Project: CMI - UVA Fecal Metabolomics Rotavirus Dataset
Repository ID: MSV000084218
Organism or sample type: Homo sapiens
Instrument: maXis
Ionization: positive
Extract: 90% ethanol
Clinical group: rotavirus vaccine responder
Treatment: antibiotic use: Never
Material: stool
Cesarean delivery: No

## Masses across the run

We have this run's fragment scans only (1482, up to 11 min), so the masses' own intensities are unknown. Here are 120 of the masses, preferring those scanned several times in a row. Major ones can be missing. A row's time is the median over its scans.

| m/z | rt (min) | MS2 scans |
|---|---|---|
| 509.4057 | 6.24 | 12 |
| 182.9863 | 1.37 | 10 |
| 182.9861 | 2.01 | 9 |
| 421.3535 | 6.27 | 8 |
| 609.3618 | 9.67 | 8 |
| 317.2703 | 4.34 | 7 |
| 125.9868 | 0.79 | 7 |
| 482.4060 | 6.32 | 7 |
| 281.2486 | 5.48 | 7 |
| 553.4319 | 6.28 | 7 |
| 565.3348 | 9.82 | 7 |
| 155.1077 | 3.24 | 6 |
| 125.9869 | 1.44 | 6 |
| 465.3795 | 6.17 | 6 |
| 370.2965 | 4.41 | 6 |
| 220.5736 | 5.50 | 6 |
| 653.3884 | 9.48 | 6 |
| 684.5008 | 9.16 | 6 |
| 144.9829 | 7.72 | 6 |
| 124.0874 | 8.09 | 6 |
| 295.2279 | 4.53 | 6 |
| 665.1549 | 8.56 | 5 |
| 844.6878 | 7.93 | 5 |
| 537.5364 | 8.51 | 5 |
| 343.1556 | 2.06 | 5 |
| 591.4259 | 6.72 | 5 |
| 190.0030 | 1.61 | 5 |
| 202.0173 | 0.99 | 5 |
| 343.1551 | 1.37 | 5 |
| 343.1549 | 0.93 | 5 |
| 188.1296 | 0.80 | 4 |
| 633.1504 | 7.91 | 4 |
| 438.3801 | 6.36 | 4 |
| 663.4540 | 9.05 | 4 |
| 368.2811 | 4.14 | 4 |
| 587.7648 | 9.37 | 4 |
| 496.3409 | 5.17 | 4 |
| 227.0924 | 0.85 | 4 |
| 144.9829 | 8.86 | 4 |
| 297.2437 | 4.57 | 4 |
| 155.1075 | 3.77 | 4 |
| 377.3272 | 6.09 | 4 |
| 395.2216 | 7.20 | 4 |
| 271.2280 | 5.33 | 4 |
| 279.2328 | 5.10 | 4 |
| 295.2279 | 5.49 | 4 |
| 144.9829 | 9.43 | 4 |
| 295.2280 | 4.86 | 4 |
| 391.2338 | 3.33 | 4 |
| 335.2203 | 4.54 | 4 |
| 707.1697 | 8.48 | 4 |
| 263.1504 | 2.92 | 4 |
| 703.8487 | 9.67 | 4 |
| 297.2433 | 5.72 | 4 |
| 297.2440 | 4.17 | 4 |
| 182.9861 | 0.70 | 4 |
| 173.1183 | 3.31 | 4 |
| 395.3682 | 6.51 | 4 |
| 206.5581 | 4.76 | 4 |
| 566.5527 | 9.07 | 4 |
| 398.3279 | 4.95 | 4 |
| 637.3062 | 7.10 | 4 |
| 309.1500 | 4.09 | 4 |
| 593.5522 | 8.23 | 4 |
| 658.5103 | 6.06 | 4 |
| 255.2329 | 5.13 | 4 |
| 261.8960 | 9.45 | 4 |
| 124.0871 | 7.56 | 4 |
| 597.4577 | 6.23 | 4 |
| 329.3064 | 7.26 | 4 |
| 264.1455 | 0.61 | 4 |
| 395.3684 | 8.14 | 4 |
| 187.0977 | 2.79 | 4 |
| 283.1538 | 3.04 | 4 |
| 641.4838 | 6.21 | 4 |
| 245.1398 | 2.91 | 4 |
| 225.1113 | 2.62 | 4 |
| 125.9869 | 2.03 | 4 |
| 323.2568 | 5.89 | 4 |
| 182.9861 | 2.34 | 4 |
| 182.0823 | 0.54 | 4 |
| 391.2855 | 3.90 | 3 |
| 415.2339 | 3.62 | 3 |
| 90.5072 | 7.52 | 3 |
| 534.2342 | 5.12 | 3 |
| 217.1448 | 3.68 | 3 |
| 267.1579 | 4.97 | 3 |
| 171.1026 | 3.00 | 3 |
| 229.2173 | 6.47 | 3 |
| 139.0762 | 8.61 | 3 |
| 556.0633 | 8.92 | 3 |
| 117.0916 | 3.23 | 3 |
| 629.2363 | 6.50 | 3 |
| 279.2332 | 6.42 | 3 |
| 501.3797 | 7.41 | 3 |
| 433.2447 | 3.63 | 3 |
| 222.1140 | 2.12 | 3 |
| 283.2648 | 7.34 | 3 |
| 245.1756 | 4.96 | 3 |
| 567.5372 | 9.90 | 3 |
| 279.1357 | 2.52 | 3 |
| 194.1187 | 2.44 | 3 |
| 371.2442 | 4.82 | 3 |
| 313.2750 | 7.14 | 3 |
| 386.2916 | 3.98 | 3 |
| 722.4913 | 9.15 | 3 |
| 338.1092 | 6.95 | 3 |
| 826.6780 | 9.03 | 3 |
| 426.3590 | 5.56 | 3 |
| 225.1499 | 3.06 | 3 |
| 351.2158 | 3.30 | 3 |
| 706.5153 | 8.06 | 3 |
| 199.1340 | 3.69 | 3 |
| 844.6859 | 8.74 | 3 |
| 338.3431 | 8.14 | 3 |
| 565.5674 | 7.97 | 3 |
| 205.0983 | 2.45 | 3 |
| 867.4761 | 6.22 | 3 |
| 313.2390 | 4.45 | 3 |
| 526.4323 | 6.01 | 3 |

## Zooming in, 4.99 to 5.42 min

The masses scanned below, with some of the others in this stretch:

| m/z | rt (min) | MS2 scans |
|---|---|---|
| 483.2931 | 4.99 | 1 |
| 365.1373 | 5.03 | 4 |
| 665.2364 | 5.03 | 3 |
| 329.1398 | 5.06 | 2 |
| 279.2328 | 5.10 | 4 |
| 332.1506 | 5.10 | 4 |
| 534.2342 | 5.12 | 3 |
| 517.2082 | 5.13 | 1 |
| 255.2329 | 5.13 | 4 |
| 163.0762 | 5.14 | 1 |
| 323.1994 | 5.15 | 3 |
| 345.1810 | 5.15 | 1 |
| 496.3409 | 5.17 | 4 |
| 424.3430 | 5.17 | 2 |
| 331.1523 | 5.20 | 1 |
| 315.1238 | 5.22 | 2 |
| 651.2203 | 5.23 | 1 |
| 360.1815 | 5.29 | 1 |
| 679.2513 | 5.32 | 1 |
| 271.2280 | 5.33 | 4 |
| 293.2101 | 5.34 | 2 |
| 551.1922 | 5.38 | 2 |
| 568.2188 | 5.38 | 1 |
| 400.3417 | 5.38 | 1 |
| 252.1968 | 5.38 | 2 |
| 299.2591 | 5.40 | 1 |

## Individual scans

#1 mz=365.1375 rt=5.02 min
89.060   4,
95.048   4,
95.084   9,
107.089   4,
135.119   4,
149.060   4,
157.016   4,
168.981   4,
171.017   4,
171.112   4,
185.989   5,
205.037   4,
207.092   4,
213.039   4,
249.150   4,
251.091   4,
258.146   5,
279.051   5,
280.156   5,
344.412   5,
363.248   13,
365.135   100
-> Ion formula probably C20H22NaO5+. A better scan would help confirm this.

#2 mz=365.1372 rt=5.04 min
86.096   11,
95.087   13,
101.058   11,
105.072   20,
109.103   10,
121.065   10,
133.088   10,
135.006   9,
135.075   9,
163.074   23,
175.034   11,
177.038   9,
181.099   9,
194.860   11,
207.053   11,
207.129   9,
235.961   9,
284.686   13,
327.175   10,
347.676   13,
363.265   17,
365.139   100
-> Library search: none. No confident formula. Low-mass fragments fit 109.103 C8H13+, 95.087 C7H11+, 86.096 C5H12N+. Commonly read as 86.096 (leucine or isoleucine immonium), though other structures fit.

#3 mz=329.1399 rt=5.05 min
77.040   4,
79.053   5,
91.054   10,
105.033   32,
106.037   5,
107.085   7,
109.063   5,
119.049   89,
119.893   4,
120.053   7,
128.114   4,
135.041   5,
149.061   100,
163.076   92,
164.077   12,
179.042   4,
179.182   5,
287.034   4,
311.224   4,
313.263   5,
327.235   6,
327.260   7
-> [M+H]+ of C19H20O5; best candidate, uncertain: 2-(2-benzoyloxyethoxy)ethyl 4-methylbenzoate, Cc1ccc(C(=O)OCCOCCOC(=O)c2ccccc2)cc1. Likely class: Benzene and substituted derivatives.
Peaks: 77.040: C6H5+; 91.054: C7H7+; 105.033: C7H5O+; 107.085: C8H11+; 119.049: C8H7O+; 149.061: C9H9O2+ (C10H12O3 lost); 163.076: C10H11O2+ (C9H10O3 lost)
Candidates for C19H20O5 [M+H]+, with the chance of each: 2-(2-benzoyloxyethoxy)ethyl 4-methylbenzoate, Cc1ccc(C(=O)OCCOCCOC(=O)c2ccccc2)cc1 0.58; other 0.42

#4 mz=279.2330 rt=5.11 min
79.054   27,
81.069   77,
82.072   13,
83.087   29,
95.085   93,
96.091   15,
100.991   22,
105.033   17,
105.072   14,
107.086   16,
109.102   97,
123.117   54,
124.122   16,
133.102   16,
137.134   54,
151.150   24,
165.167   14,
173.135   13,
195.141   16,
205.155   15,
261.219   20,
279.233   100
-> Ion formula C18H31O2+; adduct and structure open.
Peaks: 79.054: C6H7+; 81.069: C6H9+ (C12H22O2 lost); 83.087: C6H11+ (C12H20O2 lost); 95.085: C7H11+ (C11H20O2 lost); 105.033: C7H5O+; 107.086: C8H11+ (C10H20O2 lost); 109.102: C8H13+ (C10H18O2 lost); 123.117: C9H15+ (C9H16O2 lost); 133.102: C10H13+ (C8H18O2 lost); 279.233: C18H31O2+ precursor

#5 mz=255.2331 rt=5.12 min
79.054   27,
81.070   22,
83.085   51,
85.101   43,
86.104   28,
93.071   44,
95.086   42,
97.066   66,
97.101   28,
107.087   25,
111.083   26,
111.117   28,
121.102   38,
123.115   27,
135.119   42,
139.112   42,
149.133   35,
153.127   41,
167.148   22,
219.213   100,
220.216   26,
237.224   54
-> Ion formula C16H31O2+; adduct and structure open.
Peaks: 79.054: C6H7+; 81.070: C6H9+ (C10H22O2 lost); 83.085: C6H11+ (C10H20O2 lost); 85.101: C6H13+ (C10H18O2 lost); 93.071: C7H9+; 95.086: C7H11+ (C9H20O2 lost); 97.066: C6H9O+ (C10H22O lost); 97.101: C7H13+ (C9H18O2 lost); 107.087: C8H11+; 111.117: C8H15+ (C8H16O2 lost); 121.102: C9H13+; 139.112: C9H15O+ (C7H16O lost); 219.213: C16H27+ (2 H2O lost); 237.224: C16H29O+ (H2O lost)

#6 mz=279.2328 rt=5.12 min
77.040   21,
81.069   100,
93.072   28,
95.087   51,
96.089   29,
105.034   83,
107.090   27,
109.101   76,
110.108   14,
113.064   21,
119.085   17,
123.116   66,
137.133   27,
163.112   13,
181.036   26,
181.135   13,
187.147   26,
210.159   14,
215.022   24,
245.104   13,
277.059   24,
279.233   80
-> Ion formula C18H31O2+; adduct and structure open.

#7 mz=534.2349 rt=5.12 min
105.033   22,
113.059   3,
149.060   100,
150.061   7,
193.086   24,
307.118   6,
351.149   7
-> C27H36NO10+; most likely C27H32O10 as [M+NH4]+. No structure assigned. Likely class: Benzene and substituted derivatives.
Peaks: 105.033: C7H5O+; 149.060: C9H9O2+; 193.086: C11H13O3+; 307.118: C16H19O6+
Candidates for C27H32O10 [M+NH4]+, with the chance of each: O=C(CCCC(=O)OCCOCCOC(=O)c1ccccc1)OCCOCCOC(=O)c1ccccc1 (in silico) 0.17; CC(CC(=O)OCCOCCOC(=O)c1ccccc1)C(=O)OCCOCCOC(=O)c1ccccc1 (in silico) 0.03; other 0.80

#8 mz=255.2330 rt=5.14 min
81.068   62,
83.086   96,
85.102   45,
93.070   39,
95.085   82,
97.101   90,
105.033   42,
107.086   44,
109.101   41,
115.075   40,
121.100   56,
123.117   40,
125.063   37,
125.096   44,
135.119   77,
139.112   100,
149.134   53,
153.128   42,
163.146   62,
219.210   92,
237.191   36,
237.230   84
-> Ion formula C16H31O2+; adduct and structure open. Likely class: Fatty Acyls.
Peaks: 83.086: C6H11+ (C10H20O2 lost); 85.102: C6H13+ (C10H18O2 lost); 93.070: C7H9+; 95.085: C7H11+ (C9H20O2 lost); 97.101: C7H13+ (C9H18O2 lost); 107.086: C8H11+; 109.101: C8H13+ (C8H18O2 lost); 115.075: C6H11O2+ (C10H20 lost); 123.117: C9H15+ (C7H16O2 lost); 125.096: C8H13O+ (C8H18O lost); 139.112: C9H15O+ (C7H16O lost); 153.128: C10H17O+ (C6H14O lost); 219.210: C16H27+ (2 H2O lost)

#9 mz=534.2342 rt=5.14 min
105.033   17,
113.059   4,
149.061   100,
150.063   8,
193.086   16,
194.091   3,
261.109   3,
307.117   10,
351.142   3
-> C27H36NO10+; most likely C27H32O10 as [M+NH4]+. No structure assigned. Likely class: Benzene and substituted derivatives.
Peaks: 105.033: C7H5O+; 113.059: C6H9O2+; 149.061: C9H9O2+; 193.086: C11H13O3+; 307.117: C16H19O6+
Candidates for C27H32O10 [M+NH4]+, with the chance of each: O=C(CCCC(=O)OCCOCCOC(=O)c1ccccc1)OCCOCCOC(=O)c1ccccc1 (in silico) 0.17; CC(CC(=O)OCCOCCOC(=O)c1ccccc1)C(=O)OCCOCCOC(=O)c1ccccc1 (in silico) 0.03; other 0.80

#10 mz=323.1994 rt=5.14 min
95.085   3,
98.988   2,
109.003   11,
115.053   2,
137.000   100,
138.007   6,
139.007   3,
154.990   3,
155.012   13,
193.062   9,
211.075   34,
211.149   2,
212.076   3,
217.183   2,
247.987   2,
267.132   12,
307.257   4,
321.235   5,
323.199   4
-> Likely butyl 3-dibutoxyphosphorylpropanoate, CCCCOC(=O)CCP(=O)(OCCCC)OCCCC (C15H31O5P, [M+H]+). Likely class: Organic phosphonic acids and derivatives.
Peaks: 137.000: C3H6O4P+ (C12H26O lost); 155.012: C3H8O5P+ (C12H24 lost); 193.062: C7H14O4P+ (C8H18O lost); 211.075: C7H16O5P+ (C8H16 lost); 323.199: C15H32O5P+ precursor
Candidates for C15H31O5P [M+H]+, with the chance of each: butyl 3-dibutoxyphosphorylpropanoate, CCCCOC(=O)CCP(=O)(OCCCC)OCCCC 0.71; other 0.29

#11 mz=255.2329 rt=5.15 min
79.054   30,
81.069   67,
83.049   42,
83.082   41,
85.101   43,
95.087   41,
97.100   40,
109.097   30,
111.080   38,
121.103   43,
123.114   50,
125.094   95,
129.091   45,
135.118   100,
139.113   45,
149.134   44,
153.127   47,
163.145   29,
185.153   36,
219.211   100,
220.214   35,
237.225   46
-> Ion formula C16H31O2+; adduct and structure open.

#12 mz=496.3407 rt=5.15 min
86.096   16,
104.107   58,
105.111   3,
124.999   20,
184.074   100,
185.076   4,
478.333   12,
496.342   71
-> Fragments are those of a lysophosphatidylcholine. Mass fits LPC 16:0, C24H50NO7P, as [M+H]+.
Peaks: 86.096: C5H12N+; 104.107: C5H14NO+; 124.999: C2H6O4P+; 184.074: C5H15NO4P+; 478.333: C24H49NO6P+ (H2O lost); 496.342: C24H51NO7P+ precursor

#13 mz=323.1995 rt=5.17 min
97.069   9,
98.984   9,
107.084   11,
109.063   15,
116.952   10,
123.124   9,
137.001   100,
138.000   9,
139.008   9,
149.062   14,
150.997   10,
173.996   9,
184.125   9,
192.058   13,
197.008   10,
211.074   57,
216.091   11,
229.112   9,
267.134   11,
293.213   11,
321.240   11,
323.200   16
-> [M+H]+ of C15H31O5P; best candidate, uncertain: butyl 3-dibutoxyphosphorylpropanoate, CCCCOC(=O)CCP(=O)(OCCCC)OCCCC. Likely class: Organic phosphonic acids and derivatives. A better scan would help confirm this.
Peaks: 98.984: H4O4P+; 137.001: C3H6O4P+ (C12H26O lost); 211.074: C7H16O5P+ (C8H16 lost); 323.200: C15H32O5P+ precursor
Candidates for C15H31O5P [M+H]+, with the chance of each: butyl 3-dibutoxyphosphorylpropanoate, CCCCOC(=O)CCP(=O)(OCCCC)OCCCC 0.68; other 0.32

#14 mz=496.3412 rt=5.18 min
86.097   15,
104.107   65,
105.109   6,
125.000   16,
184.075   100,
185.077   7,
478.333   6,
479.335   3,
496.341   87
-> lysophosphatidylcholine; LPC 16:0; C24H50NO7P; [M+H]+.
Peaks: 86.097: C5H12N+; 104.107: C5H14NO+; 125.000: C2H6O4P+; 184.075: C5H15NO4P+; 478.333: C24H49NO6P+ (H2O lost); 496.341: C24H51NO7P+ precursor

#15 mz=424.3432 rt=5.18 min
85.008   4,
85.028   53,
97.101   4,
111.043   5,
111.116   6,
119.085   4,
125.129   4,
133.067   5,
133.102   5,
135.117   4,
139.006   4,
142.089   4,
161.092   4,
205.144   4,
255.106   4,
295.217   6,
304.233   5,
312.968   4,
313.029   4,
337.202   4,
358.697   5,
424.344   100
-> Ion formula C25H46NO4+; adduct and structure open. Likely class: Fatty Acyls.
Peaks: 85.028: C4H5O2+; 97.101: C7H13+; 119.085: C9H11+; 133.102: C10H13+; 135.117: C10H15+; 205.144: C10H21O4+; 424.344: C25H46NO4+ precursor

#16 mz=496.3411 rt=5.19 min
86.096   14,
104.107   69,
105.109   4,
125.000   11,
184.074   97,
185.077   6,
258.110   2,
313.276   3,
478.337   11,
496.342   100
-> Fragments are those of a lysophosphatidylcholine. Mass fits LPC 16:0, C24H50NO7P, as [M+H]+. The spectrum gives chain length, not branching or attachment site.
Peaks: 86.096: C5H12N+; 104.107: C5H14NO+; 125.000: C2H6O4P+; 184.074: C5H15NO4P+

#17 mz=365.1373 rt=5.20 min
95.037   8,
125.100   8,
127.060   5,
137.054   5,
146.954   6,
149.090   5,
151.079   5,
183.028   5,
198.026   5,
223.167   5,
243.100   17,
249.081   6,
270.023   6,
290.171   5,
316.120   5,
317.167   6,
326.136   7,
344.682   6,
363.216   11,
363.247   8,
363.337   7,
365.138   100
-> Ion formula C20H22NaO5+; adduct and structure open. This ion alone may not settle the call.

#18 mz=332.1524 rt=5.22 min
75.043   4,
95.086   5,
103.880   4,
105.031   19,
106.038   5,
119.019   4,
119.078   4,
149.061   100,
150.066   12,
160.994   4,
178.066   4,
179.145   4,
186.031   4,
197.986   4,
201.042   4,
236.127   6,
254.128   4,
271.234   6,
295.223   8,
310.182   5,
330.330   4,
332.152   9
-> Likely Diethylene glycol dibenzoate, O=C(OCCOCCOC(=O)c1ccccc1)c1ccccc1 (C18H18O5, [M+NH4]+). Likely class: Benzene and substituted derivatives. A better scan would help confirm this.
Peaks: 75.043: C3H7O2+; 95.086: C7H11+; 149.061: C9H9O2+ (*CCOC(=O)c1ccccc1); 178.066: C13H8N+; 236.127: C13H18NO3+ (C5H4O2 lost); 332.152: C18H22NO5+ precursor
Candidates for C18H18O5 [M+NH4]+, with the chance of each: Diethylene glycol dibenzoate, O=C(OCCOCCOC(=O)c1ccccc1)c1ccccc1 0.90; other 0.10

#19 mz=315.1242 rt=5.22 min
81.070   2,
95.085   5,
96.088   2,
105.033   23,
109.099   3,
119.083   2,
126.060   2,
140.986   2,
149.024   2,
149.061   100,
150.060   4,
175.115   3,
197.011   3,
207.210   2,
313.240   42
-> Likely Diethylene glycol dibenzoate, O=C(OCCOCCOC(=O)c1ccccc1)c1ccccc1 (C18H18O5, [M+H]+).
Peaks: 95.085: C7H11+; 105.033: C7H5O+ benzoyl; 149.061: C9H9O2+ (*CCOC(=O)c1ccccc1)
Candidates for C18H18O5 [M+H]+, with the chance of each: Diethylene glycol dibenzoate, O=C(OCCOCCOC(=O)c1ccccc1)c1ccccc1 0.83; other 0.17

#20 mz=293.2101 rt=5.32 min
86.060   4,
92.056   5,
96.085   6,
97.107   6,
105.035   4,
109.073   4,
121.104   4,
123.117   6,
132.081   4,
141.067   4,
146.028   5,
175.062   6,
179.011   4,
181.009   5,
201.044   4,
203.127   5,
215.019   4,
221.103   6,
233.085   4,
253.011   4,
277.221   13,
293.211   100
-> Ion formula C16H30NaO3+; adduct and structure open. This ion alone may not settle the call.

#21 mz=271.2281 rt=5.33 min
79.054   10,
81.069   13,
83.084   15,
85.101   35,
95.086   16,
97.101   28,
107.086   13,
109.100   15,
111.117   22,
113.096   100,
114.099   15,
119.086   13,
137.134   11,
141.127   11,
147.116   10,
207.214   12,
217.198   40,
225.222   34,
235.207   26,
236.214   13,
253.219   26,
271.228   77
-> C16H31O3+; most likely C16H30O3 as [M+H]+. No structure assigned.
Peaks: 79.054: C6H7+; 81.069: C6H9+ (C10H22O3 lost); 85.101: C6H13+ (C10H18O3 lost); 95.086: C7H11+ (C9H20O3 lost); 97.101: C7H13+ (C9H18O3 lost); 107.086: C8H11+; 111.117: C8H15+ (C8H16O3 lost); 113.096: C7H13O+ (C9H18O2 lost); 119.086: C9H11+; 137.134: C10H17+ (C6H14O3 lost); 141.127: C9H17O+ (C7H14O2 lost); 225.222: C15H29O+ (CH2O2 lost); 235.207: C16H27O+ (2 H2O lost); 253.219: C16H29O2+ (H2O lost); 271.228: C16H31O3+ precursor
Candidates for C16H30O3 [M+H]+, with the chance of each: 10-keto palmitic acid, CCCCCCC(=O)CCCCCCCCC(=O)O 0.27; other 0.73

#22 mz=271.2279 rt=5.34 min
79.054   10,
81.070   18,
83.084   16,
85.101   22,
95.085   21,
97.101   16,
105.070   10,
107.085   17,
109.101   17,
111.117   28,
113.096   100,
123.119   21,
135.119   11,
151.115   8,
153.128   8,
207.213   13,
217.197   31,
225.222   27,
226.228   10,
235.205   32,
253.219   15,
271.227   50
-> Ion formula C16H31O3+; adduct and structure open.
Peaks: 79.054: C6H7+; 81.070: C6H9+ (C10H22O3 lost); 85.101: C6H13+ (C10H18O3 lost); 95.085: C7H11+ (C9H20O3 lost); 97.101: C7H13+ (C9H18O3 lost); 105.070: C8H9+; 107.085: C8H11+; 109.101: C8H13+ (C8H18O3 lost); 111.117: C8H15+ (C8H16O3 lost); 113.096: C7H13O+ (C9H18O2 lost); 135.119: C10H15+; 153.128: C10H17O+ (C6H14O2 lost); 207.213: C15H27+ (CH2O2 + H2O lost); 217.197: C16H25+ (3 H2O lost); 225.222: C15H29O+ (CH2O2 lost); 235.205: C16H27O+ (2 H2O lost); 253.219: C16H29O2+ (H2O lost); 271.227: C16H31O3+ precursor

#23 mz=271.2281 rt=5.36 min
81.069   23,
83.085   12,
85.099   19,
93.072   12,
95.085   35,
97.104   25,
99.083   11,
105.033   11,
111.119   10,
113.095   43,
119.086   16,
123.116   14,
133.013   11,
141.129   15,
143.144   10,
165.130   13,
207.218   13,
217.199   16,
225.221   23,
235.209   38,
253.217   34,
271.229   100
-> Ion formula C16H31O3+; adduct and structure open.

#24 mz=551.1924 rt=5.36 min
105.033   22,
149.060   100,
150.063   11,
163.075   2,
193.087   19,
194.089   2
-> Ion formula C30H31O10+; adduct and structure open. Likely class: Benzene and substituted derivatives.
Peaks: 105.033: C7H5O+; 149.060: C9H9O2+; 193.087: C11H13O3+

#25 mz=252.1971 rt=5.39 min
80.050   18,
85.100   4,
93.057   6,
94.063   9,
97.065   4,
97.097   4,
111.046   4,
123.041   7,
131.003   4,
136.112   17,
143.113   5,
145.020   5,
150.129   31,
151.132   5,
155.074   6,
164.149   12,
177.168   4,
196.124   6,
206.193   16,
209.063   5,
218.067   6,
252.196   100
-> Ion formula C15H26NO2+; adduct and structure open.

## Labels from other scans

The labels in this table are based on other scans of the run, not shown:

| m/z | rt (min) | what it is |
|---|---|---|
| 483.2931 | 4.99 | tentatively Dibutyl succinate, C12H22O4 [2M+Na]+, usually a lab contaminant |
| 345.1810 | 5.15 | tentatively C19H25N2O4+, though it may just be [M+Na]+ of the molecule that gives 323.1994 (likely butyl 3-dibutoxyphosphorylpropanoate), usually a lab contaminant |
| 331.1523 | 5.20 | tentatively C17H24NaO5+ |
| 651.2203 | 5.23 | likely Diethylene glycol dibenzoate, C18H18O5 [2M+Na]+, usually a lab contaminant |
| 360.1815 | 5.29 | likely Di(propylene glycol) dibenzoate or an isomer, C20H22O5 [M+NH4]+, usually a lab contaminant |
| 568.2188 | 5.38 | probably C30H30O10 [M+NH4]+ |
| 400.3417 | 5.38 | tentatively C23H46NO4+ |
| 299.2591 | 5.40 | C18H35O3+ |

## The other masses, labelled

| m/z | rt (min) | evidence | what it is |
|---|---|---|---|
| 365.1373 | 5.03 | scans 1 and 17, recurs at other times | tentatively C20H22NaO5+ (perhaps background, or a peak's tail) |
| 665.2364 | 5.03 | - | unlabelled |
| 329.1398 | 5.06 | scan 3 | tentatively 2-(2-benzoyloxyethoxy)ethyl 4-methylbenzoate, C19H20O5 [M+H]+, usually a lab contaminant |
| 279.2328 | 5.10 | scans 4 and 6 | C18H31O2+ |
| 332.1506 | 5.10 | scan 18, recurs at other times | likely Diethylene glycol dibenzoate, C18H18O5 [M+NH4]+, usually a lab contaminant (perhaps background, or a peak's tail) |
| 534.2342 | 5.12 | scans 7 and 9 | probably C27H32O10 [M+NH4]+ |
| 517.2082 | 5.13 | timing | probably [M+H]+ of the molecule that gives 534.2342 (C27H32O10) |
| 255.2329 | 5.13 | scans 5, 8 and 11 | C16H31O2+ |
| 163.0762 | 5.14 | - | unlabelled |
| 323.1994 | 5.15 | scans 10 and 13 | likely butyl 3-dibutoxyphosphorylpropanoate, C15H31O5P [M+H]+, usually a lab contaminant |
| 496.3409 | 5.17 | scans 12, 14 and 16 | LPC 16:0, C24H50NO7P [M+H]+ |
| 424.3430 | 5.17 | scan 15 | C25H46NO4+ |
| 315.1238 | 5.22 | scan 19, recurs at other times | likely Diethylene glycol dibenzoate, C18H18O5 [M+H]+, usually a lab contaminant (perhaps background, or a peak's tail) |
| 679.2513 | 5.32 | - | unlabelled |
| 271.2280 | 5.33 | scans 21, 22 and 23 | probably C16H30O3 [M+H]+ |
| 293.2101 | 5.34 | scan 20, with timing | probably [M+Na]+ of the molecule that gives 271.2280 (C16H30O3) |
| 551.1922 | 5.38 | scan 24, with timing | probably [M+H]+ of the molecule that gives 568.2188 (C30H30O10) |
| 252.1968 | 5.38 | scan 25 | probably C15H26NO2+ |

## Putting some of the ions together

- At 5.12 min, 2 masses probably come from one molecule, C27H32O10: 534.2342 [M+NH4]+ and 517.2082 [M+H]+.
- At 5.33 min, 2 masses probably come from one molecule, C16H30O3: 271.2280 [M+H]+ and 293.2101 [M+Na]+.
- At 5.38 min, 2 masses probably come from one molecule, C30H30O10: 568.2188 [M+NH4]+ and 551.1922 [M+H]+.